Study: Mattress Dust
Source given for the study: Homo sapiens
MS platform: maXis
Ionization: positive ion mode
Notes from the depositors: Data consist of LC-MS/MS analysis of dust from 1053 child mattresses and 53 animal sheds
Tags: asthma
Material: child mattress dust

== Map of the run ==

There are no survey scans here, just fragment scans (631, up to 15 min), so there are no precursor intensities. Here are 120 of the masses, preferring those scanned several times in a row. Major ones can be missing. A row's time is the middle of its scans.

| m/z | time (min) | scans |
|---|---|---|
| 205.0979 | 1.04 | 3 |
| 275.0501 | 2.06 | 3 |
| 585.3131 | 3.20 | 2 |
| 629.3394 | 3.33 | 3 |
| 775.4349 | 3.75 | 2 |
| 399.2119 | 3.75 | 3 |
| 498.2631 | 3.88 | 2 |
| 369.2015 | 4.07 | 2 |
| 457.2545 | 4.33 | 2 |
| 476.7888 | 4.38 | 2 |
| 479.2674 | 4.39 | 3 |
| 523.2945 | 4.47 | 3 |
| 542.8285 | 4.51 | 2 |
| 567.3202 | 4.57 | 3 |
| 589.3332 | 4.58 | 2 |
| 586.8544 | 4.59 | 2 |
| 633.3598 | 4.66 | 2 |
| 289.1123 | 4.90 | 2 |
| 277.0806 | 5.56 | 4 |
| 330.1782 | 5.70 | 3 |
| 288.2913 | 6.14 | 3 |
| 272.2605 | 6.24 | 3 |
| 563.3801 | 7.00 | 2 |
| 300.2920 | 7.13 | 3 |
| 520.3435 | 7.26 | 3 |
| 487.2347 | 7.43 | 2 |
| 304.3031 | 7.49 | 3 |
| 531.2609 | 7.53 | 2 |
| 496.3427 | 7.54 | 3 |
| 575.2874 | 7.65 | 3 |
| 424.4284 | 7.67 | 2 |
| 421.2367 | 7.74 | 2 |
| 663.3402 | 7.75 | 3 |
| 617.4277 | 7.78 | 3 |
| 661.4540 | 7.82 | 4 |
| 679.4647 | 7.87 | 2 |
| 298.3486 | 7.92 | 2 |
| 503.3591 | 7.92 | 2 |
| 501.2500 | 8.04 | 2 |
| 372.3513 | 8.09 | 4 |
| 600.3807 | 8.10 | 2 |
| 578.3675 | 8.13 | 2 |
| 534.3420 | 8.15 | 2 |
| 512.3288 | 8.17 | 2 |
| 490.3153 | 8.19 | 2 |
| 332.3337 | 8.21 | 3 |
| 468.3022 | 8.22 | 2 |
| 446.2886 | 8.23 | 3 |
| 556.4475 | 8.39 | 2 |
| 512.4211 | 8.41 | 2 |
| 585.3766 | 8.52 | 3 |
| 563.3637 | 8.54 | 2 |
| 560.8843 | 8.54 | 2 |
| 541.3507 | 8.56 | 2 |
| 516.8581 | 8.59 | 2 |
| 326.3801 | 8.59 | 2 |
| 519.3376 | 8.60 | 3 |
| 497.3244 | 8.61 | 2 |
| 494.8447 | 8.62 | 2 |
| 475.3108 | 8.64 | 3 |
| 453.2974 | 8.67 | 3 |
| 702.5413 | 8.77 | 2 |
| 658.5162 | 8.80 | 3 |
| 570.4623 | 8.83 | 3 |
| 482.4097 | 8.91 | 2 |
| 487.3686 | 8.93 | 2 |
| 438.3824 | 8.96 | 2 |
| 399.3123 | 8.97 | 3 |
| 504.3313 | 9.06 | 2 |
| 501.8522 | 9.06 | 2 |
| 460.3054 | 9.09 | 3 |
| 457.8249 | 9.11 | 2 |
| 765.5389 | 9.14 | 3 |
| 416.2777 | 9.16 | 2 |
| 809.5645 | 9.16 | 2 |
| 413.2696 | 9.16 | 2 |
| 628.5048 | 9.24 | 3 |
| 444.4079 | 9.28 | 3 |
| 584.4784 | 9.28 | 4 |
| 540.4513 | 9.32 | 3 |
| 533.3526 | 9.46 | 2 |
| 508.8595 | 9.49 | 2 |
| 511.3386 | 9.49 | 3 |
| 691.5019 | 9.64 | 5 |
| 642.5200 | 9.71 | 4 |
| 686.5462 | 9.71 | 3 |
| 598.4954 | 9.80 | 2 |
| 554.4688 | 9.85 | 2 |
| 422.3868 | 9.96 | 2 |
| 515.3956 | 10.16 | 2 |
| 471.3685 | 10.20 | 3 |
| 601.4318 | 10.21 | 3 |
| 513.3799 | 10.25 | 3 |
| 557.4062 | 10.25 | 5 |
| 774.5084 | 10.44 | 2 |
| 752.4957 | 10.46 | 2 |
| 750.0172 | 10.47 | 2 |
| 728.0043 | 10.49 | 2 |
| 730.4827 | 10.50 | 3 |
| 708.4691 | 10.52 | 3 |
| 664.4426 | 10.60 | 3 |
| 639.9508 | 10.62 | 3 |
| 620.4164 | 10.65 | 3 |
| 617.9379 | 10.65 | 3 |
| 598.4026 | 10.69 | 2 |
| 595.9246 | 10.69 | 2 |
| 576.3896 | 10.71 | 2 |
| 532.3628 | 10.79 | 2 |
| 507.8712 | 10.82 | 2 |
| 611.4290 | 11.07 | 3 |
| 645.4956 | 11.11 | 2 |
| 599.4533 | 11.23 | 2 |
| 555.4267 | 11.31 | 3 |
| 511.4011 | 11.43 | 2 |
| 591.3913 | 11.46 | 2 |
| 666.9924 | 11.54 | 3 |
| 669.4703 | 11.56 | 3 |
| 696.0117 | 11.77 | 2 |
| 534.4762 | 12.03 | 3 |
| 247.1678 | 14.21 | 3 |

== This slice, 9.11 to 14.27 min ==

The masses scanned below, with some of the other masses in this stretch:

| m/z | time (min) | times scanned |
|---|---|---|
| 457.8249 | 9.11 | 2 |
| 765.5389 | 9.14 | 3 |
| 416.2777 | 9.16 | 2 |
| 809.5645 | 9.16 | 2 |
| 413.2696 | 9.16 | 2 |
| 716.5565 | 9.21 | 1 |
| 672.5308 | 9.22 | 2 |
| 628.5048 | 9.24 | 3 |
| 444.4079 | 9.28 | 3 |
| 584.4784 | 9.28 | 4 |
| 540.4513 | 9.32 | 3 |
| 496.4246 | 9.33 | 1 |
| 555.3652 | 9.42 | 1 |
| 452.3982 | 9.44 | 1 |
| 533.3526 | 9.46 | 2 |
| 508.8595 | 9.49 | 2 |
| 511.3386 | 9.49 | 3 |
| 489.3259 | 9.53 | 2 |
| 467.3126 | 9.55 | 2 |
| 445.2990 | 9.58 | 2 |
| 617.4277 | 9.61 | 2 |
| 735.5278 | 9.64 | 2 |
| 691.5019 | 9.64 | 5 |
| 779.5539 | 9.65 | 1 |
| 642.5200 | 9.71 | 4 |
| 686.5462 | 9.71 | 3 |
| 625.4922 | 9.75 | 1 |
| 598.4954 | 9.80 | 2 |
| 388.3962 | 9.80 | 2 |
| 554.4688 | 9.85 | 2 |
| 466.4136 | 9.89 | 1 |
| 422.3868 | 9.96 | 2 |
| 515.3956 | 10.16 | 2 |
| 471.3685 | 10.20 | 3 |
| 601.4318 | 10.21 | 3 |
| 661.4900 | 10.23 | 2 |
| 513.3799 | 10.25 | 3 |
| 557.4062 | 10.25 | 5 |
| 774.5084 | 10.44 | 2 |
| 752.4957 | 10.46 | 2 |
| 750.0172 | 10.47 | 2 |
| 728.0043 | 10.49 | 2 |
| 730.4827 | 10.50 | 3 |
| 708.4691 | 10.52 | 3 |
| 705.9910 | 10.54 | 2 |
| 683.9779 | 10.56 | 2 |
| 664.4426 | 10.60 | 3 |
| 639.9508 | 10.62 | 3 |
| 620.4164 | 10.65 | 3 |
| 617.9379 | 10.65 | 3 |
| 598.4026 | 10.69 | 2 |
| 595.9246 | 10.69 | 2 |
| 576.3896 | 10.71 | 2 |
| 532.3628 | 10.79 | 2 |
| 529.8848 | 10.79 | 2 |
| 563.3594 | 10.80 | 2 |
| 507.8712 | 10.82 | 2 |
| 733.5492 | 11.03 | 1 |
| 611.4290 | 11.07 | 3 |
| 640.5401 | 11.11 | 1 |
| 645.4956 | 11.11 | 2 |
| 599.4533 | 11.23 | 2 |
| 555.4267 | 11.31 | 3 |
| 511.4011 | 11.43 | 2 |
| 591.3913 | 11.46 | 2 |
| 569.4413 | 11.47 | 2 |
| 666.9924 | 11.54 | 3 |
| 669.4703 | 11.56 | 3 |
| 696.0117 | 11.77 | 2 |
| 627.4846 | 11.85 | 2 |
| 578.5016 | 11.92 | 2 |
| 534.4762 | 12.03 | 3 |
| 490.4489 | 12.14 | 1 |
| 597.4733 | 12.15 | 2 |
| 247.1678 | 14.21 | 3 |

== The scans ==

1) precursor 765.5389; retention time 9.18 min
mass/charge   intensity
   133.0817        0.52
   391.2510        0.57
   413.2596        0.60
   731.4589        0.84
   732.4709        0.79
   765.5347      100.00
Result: Best ion formula, uncertain: C38H78NaO13+. Another ion of the same compound would help confirm this.

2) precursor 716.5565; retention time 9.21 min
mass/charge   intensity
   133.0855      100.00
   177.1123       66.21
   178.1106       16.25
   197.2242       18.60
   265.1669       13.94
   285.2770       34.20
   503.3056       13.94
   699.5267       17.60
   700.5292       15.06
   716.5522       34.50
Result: C36H78NO12+; most likely C36H74O12 as [M+NH4]+. No structure assigned. (p = 0.86).
Possible structures for C36H74O12 [M+NH4]+ (probability):
- CCCCCCCCCCCCCCOCCOCCOCCOCCOCCOCCOCCOCCOCCOCCOCCO (0.43)
- something else (0.57)
Fragment ions:
- 133.0855 C6H13O3+
- 197.2242 C14H29+
- 285.2770 C18H37O2+
- 503.3056 C22H47O12+
- 699.5267 C36H75O12+
- 716.5522 C36H78NO12+ precursor

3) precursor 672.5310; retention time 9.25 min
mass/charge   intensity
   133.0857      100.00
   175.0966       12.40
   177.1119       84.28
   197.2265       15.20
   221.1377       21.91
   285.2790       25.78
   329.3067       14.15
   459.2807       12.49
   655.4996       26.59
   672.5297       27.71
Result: [M+NH4]+ of C34H70O11; a weak lead is CCCCCCCCCCCCCCOCCOCCOCCOCCOCCOCCOCCOCCOCCOCCO or something close to it. (p = 0.51). Likely class: Organooxygen compounds.
Fragment ions:
- 133.0857 C6H13O3+
- 175.0966 C8H15O4+
- 197.2265 C14H29+
- 221.1377 C10H21O5+
- 285.2790 C18H37O2+
- 329.3067 C20H41O3+
- 459.2807 C20H43O11+
- 655.4996 C34H71O11+
- 672.5297 C34H74NO11+ precursor

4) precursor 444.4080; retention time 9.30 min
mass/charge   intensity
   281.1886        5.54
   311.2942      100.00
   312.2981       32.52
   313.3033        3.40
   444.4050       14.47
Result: Best ion formula, uncertain: C26H54NO4+. (p = 0.68).
Possible structures for C26H54NO4 [M]+ (probability):
- CCCCCCCCCCCCCCCCCC(=O)OCC[N+](C)(C)CCOCCO (in silico) (0.11)
- something else (0.89)
Fragment ions:
- 311.2942 C20H39O2+
- 444.4050 C26H54NO4+ precursor

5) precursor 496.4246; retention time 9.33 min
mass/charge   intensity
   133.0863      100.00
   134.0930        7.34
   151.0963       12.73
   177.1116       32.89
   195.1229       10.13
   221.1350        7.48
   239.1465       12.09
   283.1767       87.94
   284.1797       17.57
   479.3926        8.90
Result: C26H58NO7+; most likely C26H54O7 as [M+NH4]+. No structure assigned. (p = 0.94).
Possible structures for C26H54O7 [M+NH4]+ (probability):
- 3,6,9,12,15,18-Hexaoxadotriacontan-1-ol, CCCCCCCCCCCCCCOCCOCCOCCOCCOCCOCCO (0.43)
- CCCCCCCCCCCCC(C)OCCOCCOCCOCCOCCOCCO (in silico) (0.07)
- something else (0.50)
Fragment ions:
- 151.0963 C6H15O4+
- 195.1229 C8H19O5+
- 239.1465 C10H23O6+
- 283.1767 C12H27O7+
- 479.3926 C26H55O7+

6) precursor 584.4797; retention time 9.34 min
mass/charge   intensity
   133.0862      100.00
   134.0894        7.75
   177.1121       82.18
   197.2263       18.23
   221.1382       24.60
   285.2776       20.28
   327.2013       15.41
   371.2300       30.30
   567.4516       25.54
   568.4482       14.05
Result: [M+NH4]+ of C30H62O9; a weak lead is CCCCCCCCCCCCCCOCCOCCOCCOCCOCCOCCOCCOCCO or something close to it. (p = 0.52). Likely class: Organooxygen compounds.
Fragment ions:
- 133.0862 C6H13O3+
- 197.2263 C14H29+
- 221.1382 C10H21O5+
- 285.2776 C18H37O2+
- 327.2013 C14H31O8+
- 371.2300 C16H35O9+
- 567.4516 C30H63O9+
- 568.4482 C29H62NO9+

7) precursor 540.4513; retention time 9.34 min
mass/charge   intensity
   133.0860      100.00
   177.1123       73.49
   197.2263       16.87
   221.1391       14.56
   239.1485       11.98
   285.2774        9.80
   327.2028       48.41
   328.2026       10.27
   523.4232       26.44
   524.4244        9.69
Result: C28H62NO8+; most likely C28H58O8 as [M+NH4]+. No structure assigned. (p = 0.81). Likely class: Organooxygen compounds. A better scan would help confirm this.
Possible structures for C28H58O8 [M+NH4]+ (probability):
- CCCCCCCCCCCCCCOCCOCCOCCOCCOCCOCCOCCO (0.36)
- something else (0.64)
Fragment ions:
- 197.2263 C14H29+
- 239.1485 C10H23O6+
- 285.2774 C18H37O2+
- 327.2028 C14H31O8+
- 523.4232 C28H59O8+

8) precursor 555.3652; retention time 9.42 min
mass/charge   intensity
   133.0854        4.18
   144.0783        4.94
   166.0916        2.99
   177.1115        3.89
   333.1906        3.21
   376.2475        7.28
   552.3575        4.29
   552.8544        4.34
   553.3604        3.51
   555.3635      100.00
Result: Composition C32H52NaO6+; not identified further. A better scan would help confirm this.

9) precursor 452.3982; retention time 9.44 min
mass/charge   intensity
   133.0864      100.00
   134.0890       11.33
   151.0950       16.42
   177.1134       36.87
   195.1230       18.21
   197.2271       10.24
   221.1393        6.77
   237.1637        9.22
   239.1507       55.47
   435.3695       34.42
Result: [M+NH4]+ of C24H50O6; a weak lead is CCCCCCCCCCCCCCOCCOCCOCCOCCOCCO or something close to it. (p = 0.50).
Possible structures for C24H50O6 [M+NH4]+ (probability):
- CCCCCCCCCCCCCCOCCOCCOCCOCCOCCO (0.43)
- CCCCCCCCCCCCC(C)OCCOCCOCCOCCOCCO (in silico) (0.05)
- something else (0.52)
Fragment ions:
- 151.0950 C6H15O4+
- 195.1230 C8H19O5+
- 197.2271 C14H29+
- 239.1507 C10H23O6+
- 435.3695 C24H51O6+

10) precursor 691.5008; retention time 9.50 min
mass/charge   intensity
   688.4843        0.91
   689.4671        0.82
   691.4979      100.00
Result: Best ion formula, uncertain: C35H72NaO11+. A better scan would help confirm this.

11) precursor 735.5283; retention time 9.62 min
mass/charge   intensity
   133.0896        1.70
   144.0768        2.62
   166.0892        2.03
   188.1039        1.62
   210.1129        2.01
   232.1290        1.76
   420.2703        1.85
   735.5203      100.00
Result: Best ion formula, uncertain: C37H76NaO12+. Another ion of the same compound would help confirm this.

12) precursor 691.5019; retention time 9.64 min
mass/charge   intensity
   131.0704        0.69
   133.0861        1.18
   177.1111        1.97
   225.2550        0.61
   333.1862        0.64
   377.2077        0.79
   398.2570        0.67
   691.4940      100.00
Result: C35H72NaO11+; most likely C35H72O11 as [M+Na]+. No structure assigned. A better scan would help confirm this. (p = 0.75).
Possible structures for C35H72O11 [M+Na]+ (probability):
- CCCCCCCCCCCCCCCOCCOCCOCCOCCOCCOCCOCCOCCOCCOCCO (0.32)
- CCCCCCCCCCCCCOCCOCCOCCOCCOCCOCCOCCOCCOCCOCCOCC (0.06)
- CCCCCCCCCCCCOCC(C)OCC(C)OCC(C)OCCOCCOCCOCCOCCOCCOCCO (0.03)
- something else (0.59)
Fragment ions:
- 131.0704 C6H11O3+
- 133.0861 C6H13O3+
- 225.2550 C16H33+
- 691.4940 C35H72NaO11+ precursor

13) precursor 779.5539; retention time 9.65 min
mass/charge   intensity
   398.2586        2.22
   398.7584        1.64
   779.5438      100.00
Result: C39H80NaO13+; most likely C39H80O13 as [M+Na]+. No structure assigned. Another ion of the same compound would help confirm this. (p = 0.70)

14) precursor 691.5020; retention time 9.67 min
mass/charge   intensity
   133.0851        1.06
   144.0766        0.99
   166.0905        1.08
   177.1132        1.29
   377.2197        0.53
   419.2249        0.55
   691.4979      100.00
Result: C35H72NaO11+; most likely C35H72O11 as [M+Na]+. No structure assigned. (p = 0.79).
Possible structures for C35H72O11 [M+Na]+ (probability):
- CCCCCCCCCCCCCCCOCCOCCOCCOCCOCCOCCOCCOCCOCCOCCO (0.45)
- CCCCCCCCCCCCCOCCOCCOCCOCCOCCOCCOCCOCCOCCOCCOCC (0.09)
- CCCCCCCCCCCCOCC(C)OCC(C)OCC(C)OCCOCCOCCOCCOCCOCCOCCO (0.05)
- something else (0.41)
Fragment ions:
- 133.0851 C6H13O3+
- 419.2249 C18H36NaO9+
- 691.4979 C35H72NaO11+ precursor

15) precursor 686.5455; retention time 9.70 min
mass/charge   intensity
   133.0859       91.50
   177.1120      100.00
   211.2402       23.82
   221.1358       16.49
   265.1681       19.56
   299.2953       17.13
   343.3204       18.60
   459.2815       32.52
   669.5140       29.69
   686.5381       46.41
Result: Comes out with scan 12, and the two masses fit one molecule, C35H72O11, as [M+Na]+ there and [M+NH4]+ here. So this ion is probably C35H76NO11+.
Possible structures for C35H72O11 [M+NH4]+ (probability):
- CCCCCCCCCCCCCCCOCCOCCOCCOCCOCCOCCOCCOCCOCCOCCO (0.33)
- something else (0.67)
Fragment ions:
- 133.0859 C6H13O3+
- 211.2402 C15H31+
- 221.1358 C10H21O5+
- 299.2953 C19H39O2+
- 343.3204 C21H43O3+
- 459.2815 C20H43O11+
- 669.5140 C35H73O11+
- 686.5381 C35H76NO11+ precursor

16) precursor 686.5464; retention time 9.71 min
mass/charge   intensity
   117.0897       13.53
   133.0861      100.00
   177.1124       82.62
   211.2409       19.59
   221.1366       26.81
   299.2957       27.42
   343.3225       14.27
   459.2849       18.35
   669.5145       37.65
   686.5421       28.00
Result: Elutes with scan 12, and together they fit one molecule, C35H72O11, as [M+Na]+ there and [M+NH4]+ here. That would make the ion C35H76NO11+.
Possible structures for C35H72O11 [M+NH4]+ (probability):
- CCCCCCCCCCCCCCCOCCOCCOCCOCCOCCOCCOCCOCCOCCOCCO (0.33)
- something else (0.67)
Fragment ions:
- 117.0897 C6H13O2+
- 133.0861 C6H13O3+
- 211.2409 C15H31+
- 221.1366 C10H21O5+
- 299.2957 C19H39O2+
- 343.3225 C21H43O3+
- 459.2849 C20H43O11+
- 669.5145 C35H73O11+
- 686.5421 C35H76NO11+ precursor

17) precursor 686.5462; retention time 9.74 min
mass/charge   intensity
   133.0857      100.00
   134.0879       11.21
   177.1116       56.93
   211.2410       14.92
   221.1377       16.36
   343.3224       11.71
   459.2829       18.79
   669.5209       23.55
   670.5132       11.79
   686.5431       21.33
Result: Elutes with scan 12, and the two masses fit one molecule, C35H72O11, as [M+Na]+ there and [M+NH4]+ here. That would make the ion C35H76NO11+.
Possible structures for C35H72O11 [M+NH4]+ (probability):
- CCCCCCCCCCCCCCCOCCOCCOCCOCCOCCOCCOCCOCCOCCOCCO (0.33)
- something else (0.67)
Fragment ions:
- 133.0857 C6H13O3+
- 211.2410 C15H31+
- 221.1377 C10H21O5+
- 343.3224 C21H43O3+
- 459.2829 C20H43O11+
- 669.5209 C35H73O11+
- 670.5132 C34H72NO11+
- 686.5431 C35H76NO11+ precursor

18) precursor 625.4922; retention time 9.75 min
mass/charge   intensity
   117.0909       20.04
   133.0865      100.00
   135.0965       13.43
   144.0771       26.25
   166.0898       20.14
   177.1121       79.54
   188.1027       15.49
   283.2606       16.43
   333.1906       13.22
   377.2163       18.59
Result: C33H69O10+; most likely C33H68O10 as [M+H]+. No structure assigned. (p = 0.71).
Possible structures for C33H68O10 [M+H]+ (probability):
- CCCCCCCCCCCCCCCOCCOCCOCCOCCOCCOCCOCCOCCOCCO (0.53)
- something else (0.47)
Fragment ions:
- 117.0909 C6H13O2+
- 133.0865 C6H13O3+
- 283.2606 C18H35O2+
- 333.1906 C16H29O7+

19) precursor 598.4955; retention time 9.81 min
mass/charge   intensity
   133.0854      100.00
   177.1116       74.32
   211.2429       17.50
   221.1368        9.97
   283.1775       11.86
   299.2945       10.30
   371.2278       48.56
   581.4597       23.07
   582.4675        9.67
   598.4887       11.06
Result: [M+NH4]+ of C31H64O9; a weak lead is CCCCCCCCCCCCCCCOCCOCCOCCOCCOCCOCCOCCOCCO or something close to it. (p = 0.51).
Possible structures for C31H64O9 [M+NH4]+ (probability):
- CCCCCCCCCCCCCCCOCCOCCOCCOCCOCCOCCOCCOCCO (0.41)
- something else (0.59)
Fragment ions:
- 211.2429 C15H31+
- 299.2945 C19H39O2+
- 371.2278 C16H35O9+
- 581.4597 C31H65O9+
- 598.4887 C31H68NO9+ precursor

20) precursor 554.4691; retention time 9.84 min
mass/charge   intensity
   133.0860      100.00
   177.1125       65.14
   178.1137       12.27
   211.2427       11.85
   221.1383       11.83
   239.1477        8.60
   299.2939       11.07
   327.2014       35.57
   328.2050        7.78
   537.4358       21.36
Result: [M+NH4]+ of C29H60O8; a weak lead is CCCCCCCCCCCCCCCOCCOCCOCCOCCOCCOCCOCCO or something close to it. (p = 0.54).
Fragment ions:
- 211.2427 C15H31+
- 239.1477 C10H23O6+
- 299.2939 C19H39O2+
- 327.2014 C14H31O8+
- 537.4358 C29H61O8+

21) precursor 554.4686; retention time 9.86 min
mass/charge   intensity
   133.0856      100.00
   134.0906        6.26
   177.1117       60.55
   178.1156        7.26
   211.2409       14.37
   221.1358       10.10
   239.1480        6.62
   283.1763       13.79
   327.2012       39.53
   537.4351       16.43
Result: [M+NH4]+ of C29H60O8; a weak lead is CCCCCCCCCCCCCCCOCCOCCOCCOCCOCCOCCOCCO or something close to it. (p = 0.54).
Fragment ions:
- 211.2409 C15H31+
- 239.1480 C10H23O6+
- 283.1763 C12H27O7+
- 327.2012 C14H31O8+
- 537.4351 C29H61O8+

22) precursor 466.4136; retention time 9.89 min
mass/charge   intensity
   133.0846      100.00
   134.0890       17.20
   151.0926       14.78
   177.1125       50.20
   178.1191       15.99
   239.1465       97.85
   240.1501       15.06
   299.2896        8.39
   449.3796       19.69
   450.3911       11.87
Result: [M+NH4]+ of C25H52O6; a weak lead is CCCCCCCCCCCCCCCOCCOCCOCCOCCOCCO or something close to it. (p = 0.54). Likely class: Organooxygen compounds.
Fragment ions:
- 239.1465 C10H23O6+
- 449.3796 C25H53O6+

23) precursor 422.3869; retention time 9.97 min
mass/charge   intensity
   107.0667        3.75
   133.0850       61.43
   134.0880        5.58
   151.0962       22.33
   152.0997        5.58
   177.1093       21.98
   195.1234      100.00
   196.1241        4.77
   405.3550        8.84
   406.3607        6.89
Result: [M+NH4]+ of C23H48O5; a weak lead is 2-[2-[2-(2-pentadecoxyethoxy)ethoxy]ethoxy]ethanol, CCCCCCCCCCCCCCCOCCOCCOCCOCCO or something close to it. (p = 0.70). Likely class: Organooxygen compounds.
Fragment ions:
- 151.0962 C6H15O4+
- 195.1234 C8H19O5+
- 405.3550 C23H49O5+

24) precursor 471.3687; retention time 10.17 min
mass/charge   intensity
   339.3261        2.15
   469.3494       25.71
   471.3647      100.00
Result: Best ion formula, uncertain: C27H51O6+.

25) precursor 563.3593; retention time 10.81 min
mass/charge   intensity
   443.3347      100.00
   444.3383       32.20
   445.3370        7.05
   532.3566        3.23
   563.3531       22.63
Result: Best ion formula, uncertain: C30H52NaO8+. (p = 0.63).
Possible structures for C30H52O8 [M+Na]+ (probability):
- CCCCCCCCCCCCCOCCOCCOCCOCCOCCOC(=O)c1ccccc1O (in silico) (0.14)
- something else (0.86)

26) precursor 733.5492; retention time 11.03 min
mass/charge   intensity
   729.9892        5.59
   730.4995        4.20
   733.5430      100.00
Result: Best ion formula, uncertain: C38H78NaO11+. A better scan would help confirm this.

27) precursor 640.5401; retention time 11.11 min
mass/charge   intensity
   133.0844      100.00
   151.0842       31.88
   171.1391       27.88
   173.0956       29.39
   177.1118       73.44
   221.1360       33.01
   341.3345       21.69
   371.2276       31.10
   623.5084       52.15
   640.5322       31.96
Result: Best ion formula, uncertain: C34H74NO9+. (p = 0.85).
Fragment ions:
- 171.1391 C10H19O2+
- 173.0956 C12H13O+
- 371.2276 C16H35O9+
- 623.5084 C34H71O9+
- 640.5322 C34H74NO9+ precursor

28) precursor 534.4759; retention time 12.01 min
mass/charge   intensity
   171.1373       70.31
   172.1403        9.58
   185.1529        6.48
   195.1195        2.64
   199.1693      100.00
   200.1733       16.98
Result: Best ion formula, uncertain: C30H64NO6+. A better scan would help confirm this. (p = 0.68).
Fragment ions:
- 171.1373 C10H19O2+
- 185.1529 C11H21O2+
- 199.1693 C12H23O2+

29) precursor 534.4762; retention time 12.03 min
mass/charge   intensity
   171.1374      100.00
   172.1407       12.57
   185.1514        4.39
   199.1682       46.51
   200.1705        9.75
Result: Best ion formula, uncertain: C30H64NO6+. A better scan would help confirm this. (p = 0.73).
Fragment ions:
- 171.1374 C10H19O2+
- 185.1514 C11H21O2+
- 199.1682 C12H23O2+

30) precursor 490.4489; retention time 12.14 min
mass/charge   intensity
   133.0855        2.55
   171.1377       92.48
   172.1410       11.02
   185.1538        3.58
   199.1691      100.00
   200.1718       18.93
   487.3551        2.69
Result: Tentative formulas, best first: C28H60NO5+, score 0.08. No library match.

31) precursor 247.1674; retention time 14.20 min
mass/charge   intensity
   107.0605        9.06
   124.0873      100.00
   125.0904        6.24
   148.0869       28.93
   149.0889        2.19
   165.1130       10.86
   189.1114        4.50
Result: Best ion formula, uncertain: C12H19N6+. (p = 0.74).
Fragment ions:
- 107.0605 C6H7N2+
- 124.0873 C6H10N3+
- 148.0869 C8H10N3+
- 165.1130 C8H13N4+
- 189.1114 C10H13N4+

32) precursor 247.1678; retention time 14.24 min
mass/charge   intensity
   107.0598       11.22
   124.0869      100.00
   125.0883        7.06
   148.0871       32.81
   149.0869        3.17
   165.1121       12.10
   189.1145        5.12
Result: Best ion formula, uncertain: C12H19N6+. (p = 0.74).
Fragment ions:
- 107.0598 C6H7N2+
- 124.0869 C6H10N3+
- 148.0871 C8H10N3+
- 165.1121 C8H13N4+
- 189.1145 C10H13N4+

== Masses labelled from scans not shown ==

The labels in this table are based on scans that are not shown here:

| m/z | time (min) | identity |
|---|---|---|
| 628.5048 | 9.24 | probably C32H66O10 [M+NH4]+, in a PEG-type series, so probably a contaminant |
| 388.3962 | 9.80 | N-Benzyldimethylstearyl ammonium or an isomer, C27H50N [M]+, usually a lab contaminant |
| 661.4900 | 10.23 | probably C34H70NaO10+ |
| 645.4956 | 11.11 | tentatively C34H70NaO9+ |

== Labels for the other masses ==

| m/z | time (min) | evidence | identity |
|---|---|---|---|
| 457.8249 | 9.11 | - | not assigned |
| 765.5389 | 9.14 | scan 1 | tentatively C38H78NaO13+ |
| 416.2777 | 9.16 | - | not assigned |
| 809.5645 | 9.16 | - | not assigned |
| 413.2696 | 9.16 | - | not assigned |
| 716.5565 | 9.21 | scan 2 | probably C36H74O12 [M+NH4]+, in a PEG-type series, so probably a contaminant |
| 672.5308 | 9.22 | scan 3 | tentatively CCCCCCCCCCCCCCOCCOCCOCCOCCOCCOCCOCCOCCOCCOCCO or an isomer, C34H70O11 [M+NH4]+, usually a lab contaminant |
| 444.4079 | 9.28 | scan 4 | tentatively C26H54NO4+ |
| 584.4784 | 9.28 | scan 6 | tentatively CCCCCCCCCCCCCCOCCOCCOCCOCCOCCOCCOCCOCCO or an isomer, C30H62O9 [M+NH4]+, usually a lab contaminant |
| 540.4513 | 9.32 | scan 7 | probably C28H58O8 [M+NH4]+, in a PEG-type series, so probably a contaminant |
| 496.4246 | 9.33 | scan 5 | probably C26H54O7 [M+NH4]+, in a PEG-type series, so probably a contaminant |
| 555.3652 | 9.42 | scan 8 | probably C32H52NaO6+, in a PEG-type series, so probably a contaminant |
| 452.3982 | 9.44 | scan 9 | tentatively CCCCCCCCCCCCCCOCCOCCOCCOCCOCCO or an isomer, C24H50O6 [M+NH4]+, usually a lab contaminant |
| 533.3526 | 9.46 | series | probably an ethoxylated polymer, in a series 44.026 Da apart in neutral mass |
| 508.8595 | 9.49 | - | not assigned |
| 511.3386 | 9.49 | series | probably an ethoxylated polymer, in a series 44.026 Da apart in neutral mass |
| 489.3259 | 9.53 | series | probably an ethoxylated polymer, in a series 44.026 Da apart in neutral mass |
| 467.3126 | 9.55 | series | probably an ethoxylated polymer, in a series 44.026 Da apart in neutral mass |
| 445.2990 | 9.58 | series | probably an ethoxylated polymer, in a series 44.026 Da apart in neutral mass |
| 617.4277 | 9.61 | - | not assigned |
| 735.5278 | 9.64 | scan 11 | tentatively C37H76NaO12+ |
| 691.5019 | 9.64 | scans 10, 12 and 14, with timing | probably [M+Na]+ of the molecule that gives 686.5462 (C35H72O11), in a PEG-type series, so probably a contaminant |
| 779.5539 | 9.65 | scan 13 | probably C39H80O13 [M+Na]+ |
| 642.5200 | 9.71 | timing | probably [M+NH4]+ of the molecule that gives 625.4922 (C33H68O10) |
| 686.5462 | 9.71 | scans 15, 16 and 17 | probably C35H72O11 [M+NH4]+, in a PEG-type series, so probably a contaminant |
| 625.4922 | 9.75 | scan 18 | probably C33H68O10 [M+H]+ |
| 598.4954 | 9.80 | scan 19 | tentatively CCCCCCCCCCCCCCCOCCOCCOCCOCCOCCOCCOCCOCCO or an isomer, C31H64O9 [M+NH4]+, usually a lab contaminant |
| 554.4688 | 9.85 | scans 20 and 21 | tentatively CCCCCCCCCCCCCCCOCCOCCOCCOCCOCCOCCOCCO or an isomer, C29H60O8 [M+NH4]+, usually a lab contaminant |
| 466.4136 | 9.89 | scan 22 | tentatively CCCCCCCCCCCCCCCOCCOCCOCCOCCOCCO or an isomer, C25H52O6 [M+NH4]+, usually a lab contaminant |
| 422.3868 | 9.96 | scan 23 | tentatively 2-[2-[2-(2-pentadecoxyethoxy)ethoxy]ethoxy]ethanol or an isomer, C23H48O5 [M+NH4]+, usually a lab contaminant |
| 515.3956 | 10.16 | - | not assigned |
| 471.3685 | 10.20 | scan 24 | tentatively C27H51O6+ |
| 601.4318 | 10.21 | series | probably an ethoxylated polymer, in a series 44.026 Da apart in neutral mass |
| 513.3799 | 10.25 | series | probably an ethoxylated polymer, in a series 44.026 Da apart in neutral mass |
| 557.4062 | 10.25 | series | probably an ethoxylated polymer, in a series 44.026 Da apart in neutral mass |
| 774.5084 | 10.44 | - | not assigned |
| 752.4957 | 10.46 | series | probably an ethoxylated polymer, in a series 44.026 Da apart in neutral mass |
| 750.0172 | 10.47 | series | probably an ethoxylated polymer, in a series 44.026 Da apart in neutral mass |
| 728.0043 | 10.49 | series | probably an ethoxylated polymer, in a series 44.026 Da apart in neutral mass |
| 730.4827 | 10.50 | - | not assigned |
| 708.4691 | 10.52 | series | probably an ethoxylated polymer, in a series 44.026 Da apart in neutral mass |
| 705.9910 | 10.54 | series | probably an ethoxylated polymer, in a series 44.026 Da apart in neutral mass |
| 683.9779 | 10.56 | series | probably an ethoxylated polymer, in a series 44.026 Da apart in neutral mass |
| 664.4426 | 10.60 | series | probably an ethoxylated polymer, in a series 44.026 Da apart in neutral mass |
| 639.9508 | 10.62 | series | probably an ethoxylated polymer, in a series 44.026 Da apart in neutral mass |
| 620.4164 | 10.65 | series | probably an ethoxylated polymer, in a series 44.026 Da apart in neutral mass |
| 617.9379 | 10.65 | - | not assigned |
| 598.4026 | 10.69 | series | probably an ethoxylated polymer, in a series 44.026 Da apart in neutral mass |
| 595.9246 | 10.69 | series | probably an ethoxylated polymer, in a series 44.026 Da apart in neutral mass |
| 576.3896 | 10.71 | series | probably an ethoxylated polymer, in a series 44.026 Da apart in neutral mass |
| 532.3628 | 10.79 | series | probably an ethoxylated polymer, in a series 44.026 Da apart in neutral mass |
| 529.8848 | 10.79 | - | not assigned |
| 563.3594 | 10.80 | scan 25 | tentatively C30H52NaO8+ |
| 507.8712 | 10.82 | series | probably an ethoxylated polymer, in a series 44.026 Da apart in neutral mass |
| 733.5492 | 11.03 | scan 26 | tentatively C38H78NaO11+ |
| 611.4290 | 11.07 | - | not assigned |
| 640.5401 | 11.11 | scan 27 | tentatively C34H74NO9+ |
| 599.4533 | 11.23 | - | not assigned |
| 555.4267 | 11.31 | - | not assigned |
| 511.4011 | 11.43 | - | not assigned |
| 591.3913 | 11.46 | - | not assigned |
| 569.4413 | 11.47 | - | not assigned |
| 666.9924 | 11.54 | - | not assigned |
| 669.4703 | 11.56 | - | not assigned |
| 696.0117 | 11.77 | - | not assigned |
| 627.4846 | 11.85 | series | probably an ethoxylated polymer, in a series 44.026 Da apart in neutral mass |
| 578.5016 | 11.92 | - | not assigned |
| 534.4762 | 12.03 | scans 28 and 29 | tentatively C30H64NO6+ |
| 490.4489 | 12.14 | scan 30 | not assigned |
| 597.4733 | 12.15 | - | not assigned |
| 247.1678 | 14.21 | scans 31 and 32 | tentatively C12H19N6+ |

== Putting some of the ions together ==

- At 9.71 min, 2 masses probably come from one molecule, C35H72O11, in a PEG-type series, so probably a contaminant: 686.5462 [M+NH4]+ and 691.5019 [M+Na]+.
- At 9.75 min, 2 masses probably come from one molecule, C33H68O10: 625.4922 [M+H]+ and 642.5200 [M+NH4]+.